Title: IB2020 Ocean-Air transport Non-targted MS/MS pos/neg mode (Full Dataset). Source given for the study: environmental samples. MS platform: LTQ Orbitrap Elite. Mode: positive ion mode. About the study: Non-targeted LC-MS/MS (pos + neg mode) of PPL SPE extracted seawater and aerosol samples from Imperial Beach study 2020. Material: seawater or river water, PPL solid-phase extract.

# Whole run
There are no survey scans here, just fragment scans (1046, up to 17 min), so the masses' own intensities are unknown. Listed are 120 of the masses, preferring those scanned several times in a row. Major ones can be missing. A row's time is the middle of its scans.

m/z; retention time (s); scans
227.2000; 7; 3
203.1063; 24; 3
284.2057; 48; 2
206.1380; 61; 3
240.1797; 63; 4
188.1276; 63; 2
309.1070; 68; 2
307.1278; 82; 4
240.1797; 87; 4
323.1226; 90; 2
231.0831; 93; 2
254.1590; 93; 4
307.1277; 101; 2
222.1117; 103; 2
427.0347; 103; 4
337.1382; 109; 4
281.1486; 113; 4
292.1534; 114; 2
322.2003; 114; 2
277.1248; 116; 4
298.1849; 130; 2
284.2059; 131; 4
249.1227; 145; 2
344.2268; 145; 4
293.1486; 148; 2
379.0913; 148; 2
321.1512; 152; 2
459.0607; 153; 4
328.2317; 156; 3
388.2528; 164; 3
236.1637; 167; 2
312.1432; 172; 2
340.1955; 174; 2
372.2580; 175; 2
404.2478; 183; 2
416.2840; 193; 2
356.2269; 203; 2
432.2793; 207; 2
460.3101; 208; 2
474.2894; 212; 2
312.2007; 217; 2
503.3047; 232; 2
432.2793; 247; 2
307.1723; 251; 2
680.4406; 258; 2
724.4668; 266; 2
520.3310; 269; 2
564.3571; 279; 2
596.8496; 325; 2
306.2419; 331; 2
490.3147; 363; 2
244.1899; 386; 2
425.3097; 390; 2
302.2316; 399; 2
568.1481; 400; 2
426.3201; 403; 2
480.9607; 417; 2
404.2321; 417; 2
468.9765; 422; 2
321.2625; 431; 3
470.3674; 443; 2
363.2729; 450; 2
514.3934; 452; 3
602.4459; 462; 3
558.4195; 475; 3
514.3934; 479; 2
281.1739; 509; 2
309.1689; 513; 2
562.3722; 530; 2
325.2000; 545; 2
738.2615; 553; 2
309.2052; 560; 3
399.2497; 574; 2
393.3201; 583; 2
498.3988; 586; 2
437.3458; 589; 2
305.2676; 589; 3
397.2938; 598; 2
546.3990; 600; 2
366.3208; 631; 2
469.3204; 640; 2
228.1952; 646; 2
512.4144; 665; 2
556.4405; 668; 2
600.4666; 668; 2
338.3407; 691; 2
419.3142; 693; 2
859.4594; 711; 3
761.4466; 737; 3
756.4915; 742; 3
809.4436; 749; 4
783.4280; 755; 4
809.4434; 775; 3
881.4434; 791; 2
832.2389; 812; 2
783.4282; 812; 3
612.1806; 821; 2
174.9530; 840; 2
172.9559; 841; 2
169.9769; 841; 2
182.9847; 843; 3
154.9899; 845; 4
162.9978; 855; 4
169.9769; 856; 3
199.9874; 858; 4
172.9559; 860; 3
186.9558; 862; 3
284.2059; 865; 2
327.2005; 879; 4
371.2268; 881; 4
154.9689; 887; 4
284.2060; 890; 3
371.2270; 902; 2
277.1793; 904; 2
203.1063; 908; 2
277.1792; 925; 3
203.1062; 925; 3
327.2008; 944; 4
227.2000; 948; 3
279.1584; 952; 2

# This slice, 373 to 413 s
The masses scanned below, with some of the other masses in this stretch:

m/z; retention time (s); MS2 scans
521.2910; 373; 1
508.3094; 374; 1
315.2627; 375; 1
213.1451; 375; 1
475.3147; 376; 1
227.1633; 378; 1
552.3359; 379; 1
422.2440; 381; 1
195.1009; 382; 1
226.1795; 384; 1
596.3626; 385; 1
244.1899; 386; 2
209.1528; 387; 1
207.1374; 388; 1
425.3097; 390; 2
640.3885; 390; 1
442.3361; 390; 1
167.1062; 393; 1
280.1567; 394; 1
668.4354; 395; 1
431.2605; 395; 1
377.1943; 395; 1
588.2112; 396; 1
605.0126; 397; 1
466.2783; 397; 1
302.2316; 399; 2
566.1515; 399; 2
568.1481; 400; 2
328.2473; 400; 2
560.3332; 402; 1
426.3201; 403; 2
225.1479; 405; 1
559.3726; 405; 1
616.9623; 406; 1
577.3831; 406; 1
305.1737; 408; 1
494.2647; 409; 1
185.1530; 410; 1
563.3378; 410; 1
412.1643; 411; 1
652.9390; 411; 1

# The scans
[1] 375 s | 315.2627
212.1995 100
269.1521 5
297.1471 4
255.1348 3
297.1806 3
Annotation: [M+H]+ of C17H34N2O3, probably 2-[3-(decanoylamino)propyl-dimethylazaniumyl]acetate, CCCCCCCCCC(=O)NCCC[N+](C)(C)CC(=O)[O-]. Estimated probability 0.72.
Assigned peaks: 212.1995: C13H26NO+ from *CCCNC(=O)CCCCCCCCC
Possible structures for C17H34N2O3 [M+H]+ (probability): 72% 2-[3-(decanoylamino)propyl-dimethylazaniumyl]acetate, CCCCCCCCCC(=O)NCCC[N+](C)(C)CC(=O)[O-]; 28% something else

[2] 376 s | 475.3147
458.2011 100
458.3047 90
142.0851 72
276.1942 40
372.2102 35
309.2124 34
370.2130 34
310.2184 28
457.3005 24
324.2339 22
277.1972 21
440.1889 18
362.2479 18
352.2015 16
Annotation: Ion formula C27H43N2O5+; adduct and structure open. A better scan would help confirm this.

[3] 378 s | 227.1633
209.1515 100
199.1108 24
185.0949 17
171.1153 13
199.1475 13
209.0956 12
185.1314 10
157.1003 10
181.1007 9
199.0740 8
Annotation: Ion formula probably C13H23O3+. A better scan would help confirm this. Estimated probability 0.90.
Assigned peaks: 157.1003: C12H13+; 209.1515: C13H21O2+ loss of H2O

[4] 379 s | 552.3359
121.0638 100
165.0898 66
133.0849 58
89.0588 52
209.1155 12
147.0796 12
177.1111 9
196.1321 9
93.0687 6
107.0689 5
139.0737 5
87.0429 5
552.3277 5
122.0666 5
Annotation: [M+NH4]+ of C26H46O11, probably OCCOCCOCCOCCOCCOCCOCCOCCOCCOCCOc1ccccc1. Estimated probability 0.73. Class: Phenol ethers.
Assigned peaks: 87.0429: C4H7O2+; 89.0588: C4H9O2+ from *CCOCCO; 93.0687: C7H9+; 107.0689: C4H11O3+ from *OCCOCCO; 121.0638: C8H9O+ from *CCOc1ccccc1; 133.0849: C6H13O3+ from *CCOCCOCCO; 139.0737: C8H11O2+ from *OCCOc1ccccc1; 147.0796: C10H11O+; 165.0898: C10H13O2+ from *CCOCCOc1ccccc1; 177.1111: C8H17O4+ from *CCOCCOCCOCCO; 196.1321: C11H18NO2+; 209.1155: C12H17O3+ from *CCOCCOCCOc1ccccc1; 552.3277: C26H50NO11+ (precursor)
Possible structures for C26H46O11 [M+NH4]+ (probability): 73% OCCOCCOCCOCCOCCOCCOCCOCCOCCOCCOc1ccccc1; 27% something else

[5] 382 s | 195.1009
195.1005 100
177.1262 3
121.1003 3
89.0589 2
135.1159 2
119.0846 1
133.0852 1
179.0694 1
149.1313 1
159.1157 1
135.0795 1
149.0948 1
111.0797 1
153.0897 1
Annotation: C11H15O3+; most likely C11H14O3 as [M+H]+. No structure assigned. Estimated probability 0.84.
Assigned peaks: 111.0797: C7H11O+ loss of C4H4O2; 119.0846: C9H11+ loss of C2H4O3; 121.1003: C9H13+ loss of C2H2O3; 135.0795: C9H11O+ loss of C2H4O2; 149.0948: C10H13O+ loss of CH2O2; 153.0897: C9H13O2+ loss of C2H2O; 179.0694: C10H11O3+ loss of CH4; 195.1005: C11H15O3+ (precursor)

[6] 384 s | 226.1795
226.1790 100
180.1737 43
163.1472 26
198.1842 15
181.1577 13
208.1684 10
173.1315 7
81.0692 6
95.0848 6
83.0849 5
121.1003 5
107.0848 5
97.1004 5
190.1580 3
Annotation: Ion formula C13H24NO2+; adduct and structure open. Estimated probability 1.00.
Assigned peaks: 81.0692: C6H9+; 83.0849: C6H11+; 95.0848: C7H11+; 97.1004: C7H13+; 107.0848: C8H11+; 121.1003: C9H13+; 163.1472: C12H19+ loss of CH5NO2; 173.1315: C13H17+ loss of 2 H2O + NH3; 180.1737: C12H22N+ loss of CH2O2; 181.1577: C12H21O+ loss of CH3NO; 190.1580: C13H20N+ loss of 2 H2O; 198.1842: C12H24NO+ loss of CO; 208.1684: C13H22NO+ loss of H2O; 226.1790: C13H24NO2+ (precursor)

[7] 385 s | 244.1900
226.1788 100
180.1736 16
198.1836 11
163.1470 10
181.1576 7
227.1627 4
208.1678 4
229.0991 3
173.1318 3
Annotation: C13H26NO3+; most likely C13H25NO3 as [M+H]+. No structure assigned. Estimated probability 0.96. Class: Fatty Acyls.
Assigned peaks: 163.1470: C12H19+; 180.1736: C12H22N+ loss of CH2O2 + H2O; 181.1576: C12H21O+ loss of CH5NO2; 198.1836: C12H24NO+ loss of CH2O2; 208.1678: C13H22NO+ loss of 2 H2O; 226.1788: C13H24NO2+ loss of H2O; 227.1627: C13H23O3+ loss of NH3
Possible structures for C13H25NO3 [M+H]+ (probability): 21% 13-amino-13-oxotridecanoic acid, NC(=O)CCCCCCCCCCCC(=O)O (in silico); 79% something else

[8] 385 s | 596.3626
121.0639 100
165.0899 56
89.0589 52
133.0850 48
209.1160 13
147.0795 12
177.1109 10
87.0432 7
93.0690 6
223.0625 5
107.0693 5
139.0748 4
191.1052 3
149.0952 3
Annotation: [M+NH4]+ of C28H50O12, probably OCCOCCOCCOCCOCCOCCOCCOCCOCCOCCOCCOc1ccccc1. Estimated probability 0.77. Class: Phenol ethers.
Assigned peaks: 87.0432: C4H7O2+; 89.0589: C4H9O2+ from *CCOCCO; 93.0690: C7H9+; 107.0693: C4H11O3+ from *OCCOCCO; 121.0639: C8H9O+ from *CCOc1ccccc1; 133.0850: C6H13O3+ from *CCOCCOCCO; 139.0748: C8H11O2+ from *OCCOc1ccccc1; 147.0795: C10H11O+; 165.0899: C10H13O2+ from *CCOCCOc1ccccc1; 177.1109: C8H17O4+ from *CCOCCOCCOCCO; 209.1160: C12H17O3+ from *CCOCCOCCOc1ccccc1
Possible structures for C28H50O12 [M+NH4]+ (probability): 77% OCCOCCOCCOCCOCCOCCOCCOCCOCCOCCOCCOc1ccccc1; 23% something else

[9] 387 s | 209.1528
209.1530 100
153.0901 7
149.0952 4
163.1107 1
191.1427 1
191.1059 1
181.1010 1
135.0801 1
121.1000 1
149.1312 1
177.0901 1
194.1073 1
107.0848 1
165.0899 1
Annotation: Ion formula C13H21O2+; adduct and structure open. Estimated probability 0.99.
Assigned peaks: 107.0848: C8H11+; 121.1000: C9H13+ loss of C4H8O2; 135.0801: C9H11O+ loss of C4H10O; 149.0952: C10H13O+ loss of C3H8O; 149.1312: C11H17+ loss of C2H4O2; 153.0901: C9H13O2+ loss of C4H8; 163.1107: C11H15O+ loss of C2H6O; 165.0899: C10H13O2+ loss of C3H8; 191.1427: C13H19O+ loss of H2O; 209.1530: C13H21O2+ (precursor)

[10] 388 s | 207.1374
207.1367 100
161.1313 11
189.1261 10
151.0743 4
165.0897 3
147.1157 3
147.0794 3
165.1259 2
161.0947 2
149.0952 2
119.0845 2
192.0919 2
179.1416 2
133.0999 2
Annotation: Ion formula C13H19O2+; adduct and structure open. Estimated probability 1.00.
Assigned peaks: 119.0845: C9H11+ loss of C4H8O2; 133.0999: C10H13+ loss of C3H6O2; 147.0794: C10H11O+ loss of C3H8O; 147.1157: C11H15+ loss of C2H4O2; 149.0952: C10H13O+ loss of C3H6O; 151.0743: C9H11O2+ loss of C4H8; 161.0947: C11H13O+ loss of C2H6O; 161.1313: C12H17+ loss of CH2O2; 165.0897: C10H13O2+ loss of C3H6; 165.1259: C11H17O+ loss of C2H2O; 179.1416: C12H19O+ loss of CO; 189.1261: C13H17O+ loss of H2O; 207.1367: C13H19O2+ (precursor)

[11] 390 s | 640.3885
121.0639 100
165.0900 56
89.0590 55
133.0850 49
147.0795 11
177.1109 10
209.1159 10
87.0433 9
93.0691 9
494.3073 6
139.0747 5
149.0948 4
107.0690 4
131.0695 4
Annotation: [M+NH4]+ of C30H54O13, probably OCCOCCOCCOCCOCCOCCOCCOCCOCCOCCOCCOCCOc1ccccc1. Estimated probability 0.75. Class: Phenol ethers.
Assigned peaks: 87.0433: C4H7O2+; 89.0590: C4H9O2+ from *CCOCCO; 93.0691: C7H9+; 121.0639: C8H9O+ from *CCOc1ccccc1; 133.0850: C6H13O3+ from *CCOCCOCCO; 139.0747: C8H11O2+ from *OCCOc1ccccc1; 147.0795: C10H11O+; 149.0948: C10H13O+; 165.0900: C10H13O2+ from *CCOCCOc1ccccc1; 177.1109: C8H17O4+ from *CCOCCOCCOCCO; 209.1159: C12H17O3+ from *CCOCCOCCOc1ccccc1; 494.3073: C27H44NO7+
Possible structures for C30H54O13 [M+NH4]+ (probability): 75% OCCOCCOCCOCCOCCOCCOCCOCCOCCOCCOCCOCCOc1ccccc1; 25% something else

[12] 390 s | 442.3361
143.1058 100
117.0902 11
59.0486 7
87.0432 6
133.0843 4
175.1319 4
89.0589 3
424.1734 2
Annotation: [M+NH4]+ of C21H44O8, probably PPG (7), CC(O)COC(C)COC(C)COC(C)COC(C)COC(C)COC(C)CO. Estimated probability 0.77. Class: Organooxygen compounds. A better scan would help confirm this.
Assigned peaks: 59.0486: C3H7O+; 87.0432: C4H7O2+; 117.0902: C6H13O2+; 143.1058: C8H15O2+
Possible structures for C21H44O8 [M+NH4]+ (probability): 77% PPG (7), CC(O)COC(C)COC(C)COC(C)COC(C)COC(C)COC(C)CO; 23% something else

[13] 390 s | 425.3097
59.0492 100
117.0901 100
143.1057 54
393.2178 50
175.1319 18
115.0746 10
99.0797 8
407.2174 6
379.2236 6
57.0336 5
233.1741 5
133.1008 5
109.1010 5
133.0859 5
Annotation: Elutes with scan 12, and the two masses fit one molecule, C21H44O8, as [M+NH4]+ there and [M+H]+ here. [M+H]+ of C21H44O8, probably PPG (7), CC(O)COC(C)COC(C)COC(C)COC(C)COC(C)COC(C)CO. Estimated probability 0.82. Class: Organooxygen compounds.
Assigned peaks: 57.0336: C3H5O+; 59.0492: C3H7O+; 99.0797: C6H11O+; 109.1010: C8H13+; 115.0746: C6H11O2+; 117.0901: C6H13O2+; 133.0859: C6H13O3+; 133.1008: C10H13+; 143.1057: C8H15O2+; 175.1319: C9H19O3+; 233.1741: C12H25O4+
Possible structures for C21H44O8 [M+H]+ (probability): 82% PPG (7), CC(O)COC(C)COC(C)COC(C)COC(C)COC(C)COC(C)CO; 12% CC(O)COCC(C)OCC(C)OCC(C)OCC(C)OCC(C)OCC(C)O; 6% something else

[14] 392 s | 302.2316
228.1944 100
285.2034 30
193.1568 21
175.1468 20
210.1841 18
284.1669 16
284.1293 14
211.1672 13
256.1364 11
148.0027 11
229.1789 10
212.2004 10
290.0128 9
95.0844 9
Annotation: Ion formula C16H32NO4+; adduct and structure open. Estimated probability 0.93.
Assigned peaks: 95.0844: C7H11+; 175.1468: C13H19+; 193.1568: C13H21O+; 210.1841: C13H24NO+ loss of C3H8O3; 211.1672: C13H23O2+ loss of C3H9NO2; 228.1944: C13H26NO2+ loss of C3H6O2; 229.1789: C13H25O3+ loss of C3H7NO; 285.2034: C16H29O4+ loss of NH3

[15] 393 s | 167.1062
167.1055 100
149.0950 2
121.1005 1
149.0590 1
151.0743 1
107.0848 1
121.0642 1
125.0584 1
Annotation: C10H15O2+; most likely C10H14O2 as [M+H]+. No structure assigned. Estimated probability 0.92.
Assigned peaks: 107.0848: C8H11+ loss of C2H4O2; 121.0642: C8H9O+ loss of C2H6O; 121.1005: C9H13+ loss of CH2O2; 125.0584: C7H9O2+ loss of C3H6; 149.0950: C10H13O+ loss of H2O; 151.0743: C9H11O2+ loss of CH4; 167.1055: C10H15O2+ (precursor)
Possible structures for C10H14O2 [M+H]+ (probability): 12% 4-oxatricyclo[6.2.1.02,7]undec-9-en-5-ol, OC1CC2C3C=CC(C3)C2CO1; 5% C=C(C)C1CC(=O)C2(C)OC2C1; 4% 4-oxatricyclo[5.2.2.02,6]undec-8-en-3-ol, OC1OCC2C3C=CC(CC3)C12; 79% something else

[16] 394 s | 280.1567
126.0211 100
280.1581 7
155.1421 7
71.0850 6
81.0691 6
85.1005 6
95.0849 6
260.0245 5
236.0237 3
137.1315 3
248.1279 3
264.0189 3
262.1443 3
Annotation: C12H26NO4S+; most likely C12H25NO4S as [M+H]+. No structure assigned. Estimated probability 0.97. Class: Fatty Acyls.
Assigned peaks: 71.0850: C5H11+; 81.0691: C6H9+; 85.1005: C6H13+; 95.0849: C7H11+; 126.0211: C2H8NO3S+; 155.1421: C10H19O+; 280.1581: C12H26NO4S+ (precursor)

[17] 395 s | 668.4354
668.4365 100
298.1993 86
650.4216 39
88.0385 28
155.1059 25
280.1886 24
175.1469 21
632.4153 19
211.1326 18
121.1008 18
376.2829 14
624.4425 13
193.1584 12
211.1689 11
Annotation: Mass differences fit H2O to 650.4216, CO2 to 624.4425. By mass alone: 155.1059 C9H15O2+, 121.1008 C9H13+, 88.0385 C3H6NO2+. Formula: undetermined. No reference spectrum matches.

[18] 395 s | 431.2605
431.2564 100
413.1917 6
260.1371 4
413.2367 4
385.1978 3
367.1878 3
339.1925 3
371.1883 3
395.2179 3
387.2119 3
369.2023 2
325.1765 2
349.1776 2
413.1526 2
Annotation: Formula: undetermined. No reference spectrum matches.

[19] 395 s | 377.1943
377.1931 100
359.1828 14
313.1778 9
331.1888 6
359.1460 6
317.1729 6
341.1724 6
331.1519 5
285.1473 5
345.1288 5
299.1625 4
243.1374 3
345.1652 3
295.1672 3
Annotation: Ion formula C21H29O6+; adduct and structure open. Estimated probability 0.90.
Assigned peaks: 285.1473: C18H21O3+ loss of C3H8O3; 295.1672: C20H23O2+; 299.1625: C19H23O3+ loss of C2H6O3; 313.1778: C20H25O3+ loss of CH2O2 + H2O; 317.1729: C19H25O4+ loss of C2H4O2; 331.1519: C19H23O5+ loss of C2H6O; 331.1888: C20H27O4+ loss of CH2O2; 341.1724: C21H25O4+ loss of 2 H2O; 359.1828: C21H27O5+ loss of H2O; 377.1931: C21H29O6+ (precursor)
Possible structures for C21H28O6 [M+H]+ (probability): 14% picrasin B, COC1=C(C)C2CC(=O)OC3CC4C(C)CC(O)C(=O)C4(C)C(C1=O)C32C; 86% something else

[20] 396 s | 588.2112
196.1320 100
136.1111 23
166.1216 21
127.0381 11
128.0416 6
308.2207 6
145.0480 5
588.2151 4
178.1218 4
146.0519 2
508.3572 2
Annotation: Formula candidates: C22H38NO17+ 0.70; C35H30N3O6+ 0.15. Assuming C22H38NO17+: fragment formulas: 308.2207 C18H30NO3+, 196.1320 C11H18NO2+, 166.1216 C10H16NO+, 145.0480 C6H9O4+, 136.1111 C9H14N+, 127.0381 C6H7O3+. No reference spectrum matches.

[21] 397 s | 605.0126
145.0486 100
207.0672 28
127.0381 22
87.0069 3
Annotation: By mass alone: 145.0486 C6H9O4+, 127.0381 C6H7O3+. Formula: undetermined. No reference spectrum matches.

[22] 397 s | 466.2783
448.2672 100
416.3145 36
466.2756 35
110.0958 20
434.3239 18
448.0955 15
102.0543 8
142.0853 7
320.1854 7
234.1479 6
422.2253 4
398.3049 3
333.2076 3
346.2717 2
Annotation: Ion formula probably C25H40NO7+. Estimated probability 0.70.
Assigned peaks: 102.0543: C4H8NO2+; 110.0958: C7H12N+; 142.0853: C7H12NO2+; 234.1479: C14H20NO2+; 448.2672: C25H38NO6+ loss of H2O; 466.2756: C25H40NO7+ (precursor)

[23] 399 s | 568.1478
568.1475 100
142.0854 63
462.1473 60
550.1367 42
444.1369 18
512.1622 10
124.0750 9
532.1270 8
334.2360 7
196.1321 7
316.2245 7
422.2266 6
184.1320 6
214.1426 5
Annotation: By mass alone: 142.0854 C7H12NO2+, 124.0750 C7H10NO+. Formula: undetermined. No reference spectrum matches.

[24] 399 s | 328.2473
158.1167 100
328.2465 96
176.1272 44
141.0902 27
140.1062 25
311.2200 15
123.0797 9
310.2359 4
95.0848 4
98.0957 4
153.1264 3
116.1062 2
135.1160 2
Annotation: [M+H]+ of C18H33NO4; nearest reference CC(C)CC1NC(=O)CCCCCCCC(C)OC(=O)CC1O, or a close isomer.
Assigned peaks: 116.1062: C6H14NO+; 123.0797: C8H11O+; 135.1160: C10H15+; 140.1062: C8H14NO+; 158.1167: C8H16NO2+; 176.1272: C8H18NO3+; 310.2359: C18H32NO3+ loss of H2O; 328.2465: C18H34NO4+ (precursor)

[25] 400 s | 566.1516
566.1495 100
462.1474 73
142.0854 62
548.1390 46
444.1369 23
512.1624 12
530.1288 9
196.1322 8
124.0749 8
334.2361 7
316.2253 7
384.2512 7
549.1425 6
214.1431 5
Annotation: Mass differences fit H2O to 548.1390, 2 H2O to 530.1288. By mass alone: 142.0854 C7H12NO2+, 124.0749 C7H10NO+. Formula: undetermined. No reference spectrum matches.

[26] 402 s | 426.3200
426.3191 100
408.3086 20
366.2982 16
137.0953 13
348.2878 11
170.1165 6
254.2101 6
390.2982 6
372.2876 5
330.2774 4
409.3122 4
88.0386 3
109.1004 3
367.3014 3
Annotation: C24H44NO5+; most likely C24H43NO5 as [M+H]+. No structure assigned. Estimated probability 0.75.
Assigned peaks: 88.0386: C3H6NO2+; 109.1004: C8H13+; 137.0953: C9H13O+; 170.1165: C9H16NO2+; 254.2101: C15H28NO2+; 330.2774: C22H36NO+; 348.2878: C22H38NO2+ loss of C2H6O3; 366.2982: C22H40NO3+ loss of C2H4O2; 372.2876: C24H38NO2+ loss of 3 H2O; 390.2982: C24H40NO3+ loss of 2 H2O; 408.3086: C24H42NO4+ loss of H2O; 426.3191: C24H44NO5+ (precursor)

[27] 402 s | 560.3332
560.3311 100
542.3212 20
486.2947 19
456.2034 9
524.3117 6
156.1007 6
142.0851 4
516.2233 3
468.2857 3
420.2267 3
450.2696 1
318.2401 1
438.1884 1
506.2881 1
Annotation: Mass differences fit H2O to 542.3212. By mass alone: 156.1007 C8H14NO2+, 142.0851 C7H12NO2+. Formula: undetermined. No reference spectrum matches.

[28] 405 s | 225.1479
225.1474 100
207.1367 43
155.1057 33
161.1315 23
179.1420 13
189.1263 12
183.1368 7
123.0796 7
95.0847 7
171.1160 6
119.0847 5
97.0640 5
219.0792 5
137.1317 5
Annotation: C13H21O3+; most likely C13H20O3 as [M+H]+. No structure assigned. Estimated probability 0.87.
Assigned peaks: 95.0847: C7H11+; 97.0640: C6H9O+; 119.0847: C9H11+; 123.0796: C8H11O+; 137.1317: C10H17+ loss of C3H4O3; 155.1057: C9H15O2+ loss of C4H6O; 161.1315: C12H17+ loss of CH2O2 + H2O; 171.1160: C13H15+ loss of 3 H2O; 179.1420: C12H19O+ loss of CH2O2; 183.1368: C11H19O2+ loss of C2H2O; 189.1263: C13H17O+ loss of 2 H2O; 207.1367: C13H19O2+ loss of H2O; 225.1474: C13H21O3+ (precursor)

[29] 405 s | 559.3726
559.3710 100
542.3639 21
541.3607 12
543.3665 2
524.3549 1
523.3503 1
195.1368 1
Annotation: Ion formula probably C32H51N2O6+. A better scan would help confirm this.

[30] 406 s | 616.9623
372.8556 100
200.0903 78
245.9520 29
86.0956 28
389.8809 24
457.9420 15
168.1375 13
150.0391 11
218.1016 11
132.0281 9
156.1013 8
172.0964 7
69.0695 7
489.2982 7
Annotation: By mass alone: 168.1375 C10H18NO+, 86.0956 C5H12N+, 69.0695 C5H9+. Formula: undetermined. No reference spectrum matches.

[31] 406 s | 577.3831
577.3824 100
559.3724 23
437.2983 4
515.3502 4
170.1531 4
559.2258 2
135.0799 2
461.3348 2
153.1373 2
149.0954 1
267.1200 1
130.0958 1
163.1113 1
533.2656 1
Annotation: Ion formula probably C32H53N2O7+. This ion alone may not settle the call.

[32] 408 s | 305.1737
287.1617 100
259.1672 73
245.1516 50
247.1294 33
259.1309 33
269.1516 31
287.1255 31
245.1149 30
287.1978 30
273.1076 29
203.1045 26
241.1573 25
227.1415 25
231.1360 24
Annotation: Ion formula C18H25O4+; adduct and structure open. Estimated probability 1.00.
Assigned peaks: 203.1045: C13H15O2+; 227.1415: C16H19O+ loss of C2H6O3; 231.1360: C15H19O2+ loss of C3H6O2; 241.1573: C17H21O+ loss of CH2O2 + H2O; 245.1149: C15H17O3+ loss of C3H8O; 245.1516: C16H21O2+ loss of C2H4O2; 259.1309: C16H19O3+ loss of C2H6O; 259.1672: C17H23O2+ loss of CH2O2; 269.1516: C18H21O2+ loss of 2 H2O; 287.1617: C18H23O3+ loss of H2O

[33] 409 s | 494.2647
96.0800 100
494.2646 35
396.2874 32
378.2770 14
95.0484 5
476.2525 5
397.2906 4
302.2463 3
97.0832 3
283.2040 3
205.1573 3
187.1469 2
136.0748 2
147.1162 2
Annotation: Mass differences fit H3PO4 to 396.2874. By mass alone: 96.0800 C6H10N+, 95.0484 C6H7O+. Formula: undetermined. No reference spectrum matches.

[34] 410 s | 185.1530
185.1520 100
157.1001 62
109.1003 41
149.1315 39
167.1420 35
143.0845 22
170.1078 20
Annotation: C11H21O2+; most likely C11H20O2 as [M+H]+. No structure assigned. Estimated probability 0.96.
Assigned peaks: 109.1003: C8H13+ loss of C3H8O2; 149.1315: C11H17+ loss of 2 H2O; 167.1420: C11H19O+ loss of H2O; 185.1520: C11H21O2+ (precursor)

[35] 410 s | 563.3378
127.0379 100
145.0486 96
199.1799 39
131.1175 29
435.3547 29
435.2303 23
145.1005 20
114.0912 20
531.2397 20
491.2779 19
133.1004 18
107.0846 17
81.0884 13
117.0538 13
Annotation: By mass alone: 145.1005 C11H13+, 145.0486 C6H9O4+, 133.1004 C10H13+, 127.0379 C6H7O3+, 117.0538 C5H9O3+, 107.0846 C8H11+. Formula: undetermined. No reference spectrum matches.

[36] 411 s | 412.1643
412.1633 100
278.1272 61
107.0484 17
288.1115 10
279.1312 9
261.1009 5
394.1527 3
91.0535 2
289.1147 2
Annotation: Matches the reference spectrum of Coelenteramide. Formula C25H21N3O3, ion [M+H]+, structure O=C(Cc1ccc(O)cc1)Nc1ncc(-c2ccc(O)cc2)nc1Cc1ccccc1. Class: Benzene and substituted derivatives.
Assigned peaks: 91.0535: C7H7+ benzyl/tropylium; 107.0484: C7H7O+ hydroxybenzyl; 261.1009: C17H13N2O+ from *c1ncc(-c2ccc(O)cc2)nc1Cc1ccccc1; 278.1272: C17H16N3O+ from *Nc1ncc(-c2ccc(O)cc2)nc1Cc1ccccc1; 288.1115: C18H14N3O+; 394.1527: C25H20N3O2+ loss of H2O; 412.1633: C25H22N3O3+ (precursor)

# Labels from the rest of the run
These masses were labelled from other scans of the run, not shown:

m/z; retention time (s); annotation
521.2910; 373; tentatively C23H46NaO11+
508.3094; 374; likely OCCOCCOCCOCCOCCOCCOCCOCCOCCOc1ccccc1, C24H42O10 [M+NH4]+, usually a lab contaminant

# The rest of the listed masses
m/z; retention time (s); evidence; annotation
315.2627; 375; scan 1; likely 2-[3-(decanoylamino)propyl-dimethylazaniumyl]acetate, C17H34N2O3 [M+H]+, usually a lab contaminant
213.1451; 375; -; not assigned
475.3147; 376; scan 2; probably C27H43N2O5+
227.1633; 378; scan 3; tentatively C13H23O3+
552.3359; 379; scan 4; likely OCCOCCOCCOCCOCCOCCOCCOCCOCCOCCOc1ccccc1, C26H46O11 [M+NH4]+, usually a lab contaminant
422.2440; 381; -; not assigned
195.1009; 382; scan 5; probably C11H14O3 [M+H]+
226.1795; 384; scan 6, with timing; probably [M+H-H2O]+ of the molecule that gives 244.1899 (C13H25NO3)
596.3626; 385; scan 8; likely OCCOCCOCCOCCOCCOCCOCCOCCOCCOCCOCCOc1ccccc1, C28H50O12 [M+NH4]+, usually a lab contaminant
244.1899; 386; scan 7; probably C13H25NO3 [M+H]+
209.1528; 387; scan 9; C13H21O2+
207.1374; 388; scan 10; C13H19O2+
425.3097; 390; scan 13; likely PPG (7), C21H44O8 [M+H]+, usually a lab contaminant
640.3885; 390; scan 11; likely OCCOCCOCCOCCOCCOCCOCCOCCOCCOCCOCCOCCOc1ccccc1, C30H54O13 [M+NH4]+, usually a lab contaminant
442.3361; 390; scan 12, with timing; probably [M+NH4]+ of the molecule that gives 425.3097 (likely PPG (7)), usually a lab contaminant
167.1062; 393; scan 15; probably C10H14O2 [M+H]+
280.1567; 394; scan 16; probably C12H25NO4S [M+H]+
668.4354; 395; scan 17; not assigned
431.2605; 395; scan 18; not assigned
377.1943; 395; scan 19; C21H29O6+
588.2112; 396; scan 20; not assigned
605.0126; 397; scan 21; not assigned
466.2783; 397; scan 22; tentatively C25H40NO7+
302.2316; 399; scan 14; C16H32NO4+
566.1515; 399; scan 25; not assigned
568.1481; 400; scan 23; not assigned
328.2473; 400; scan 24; tentatively CC(C)CC1NC(=O)CCCCCCCC(C)OC(=O)CC1O or an isomer, C18H33NO4 [M+H]+
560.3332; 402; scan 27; not assigned
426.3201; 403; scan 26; probably C24H43NO5 [M+H]+
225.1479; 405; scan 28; probably C13H20O3 [M+H]+
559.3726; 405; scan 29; tentatively C32H51N2O6+
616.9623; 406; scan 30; not assigned
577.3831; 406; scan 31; tentatively C32H53N2O7+
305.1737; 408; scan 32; C18H25O4+
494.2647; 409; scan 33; not assigned
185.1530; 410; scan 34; probably C11H20O2 [M+H]+
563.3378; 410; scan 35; not assigned
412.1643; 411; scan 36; putatively Coelenteramide, C25H21N3O3 [M+H]+
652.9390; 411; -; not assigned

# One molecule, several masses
- At 386 s, 2 masses probably come from one molecule, C13H25NO3: 244.1899 [M+H]+ and 226.1795 [M+H-H2O]+.
- At 390 s, 2 masses probably come from one molecule, likely PPG (7) (C21H44O8), usually a lab contaminant: 425.3097 [M+H]+ and 442.3361 [M+NH4]+.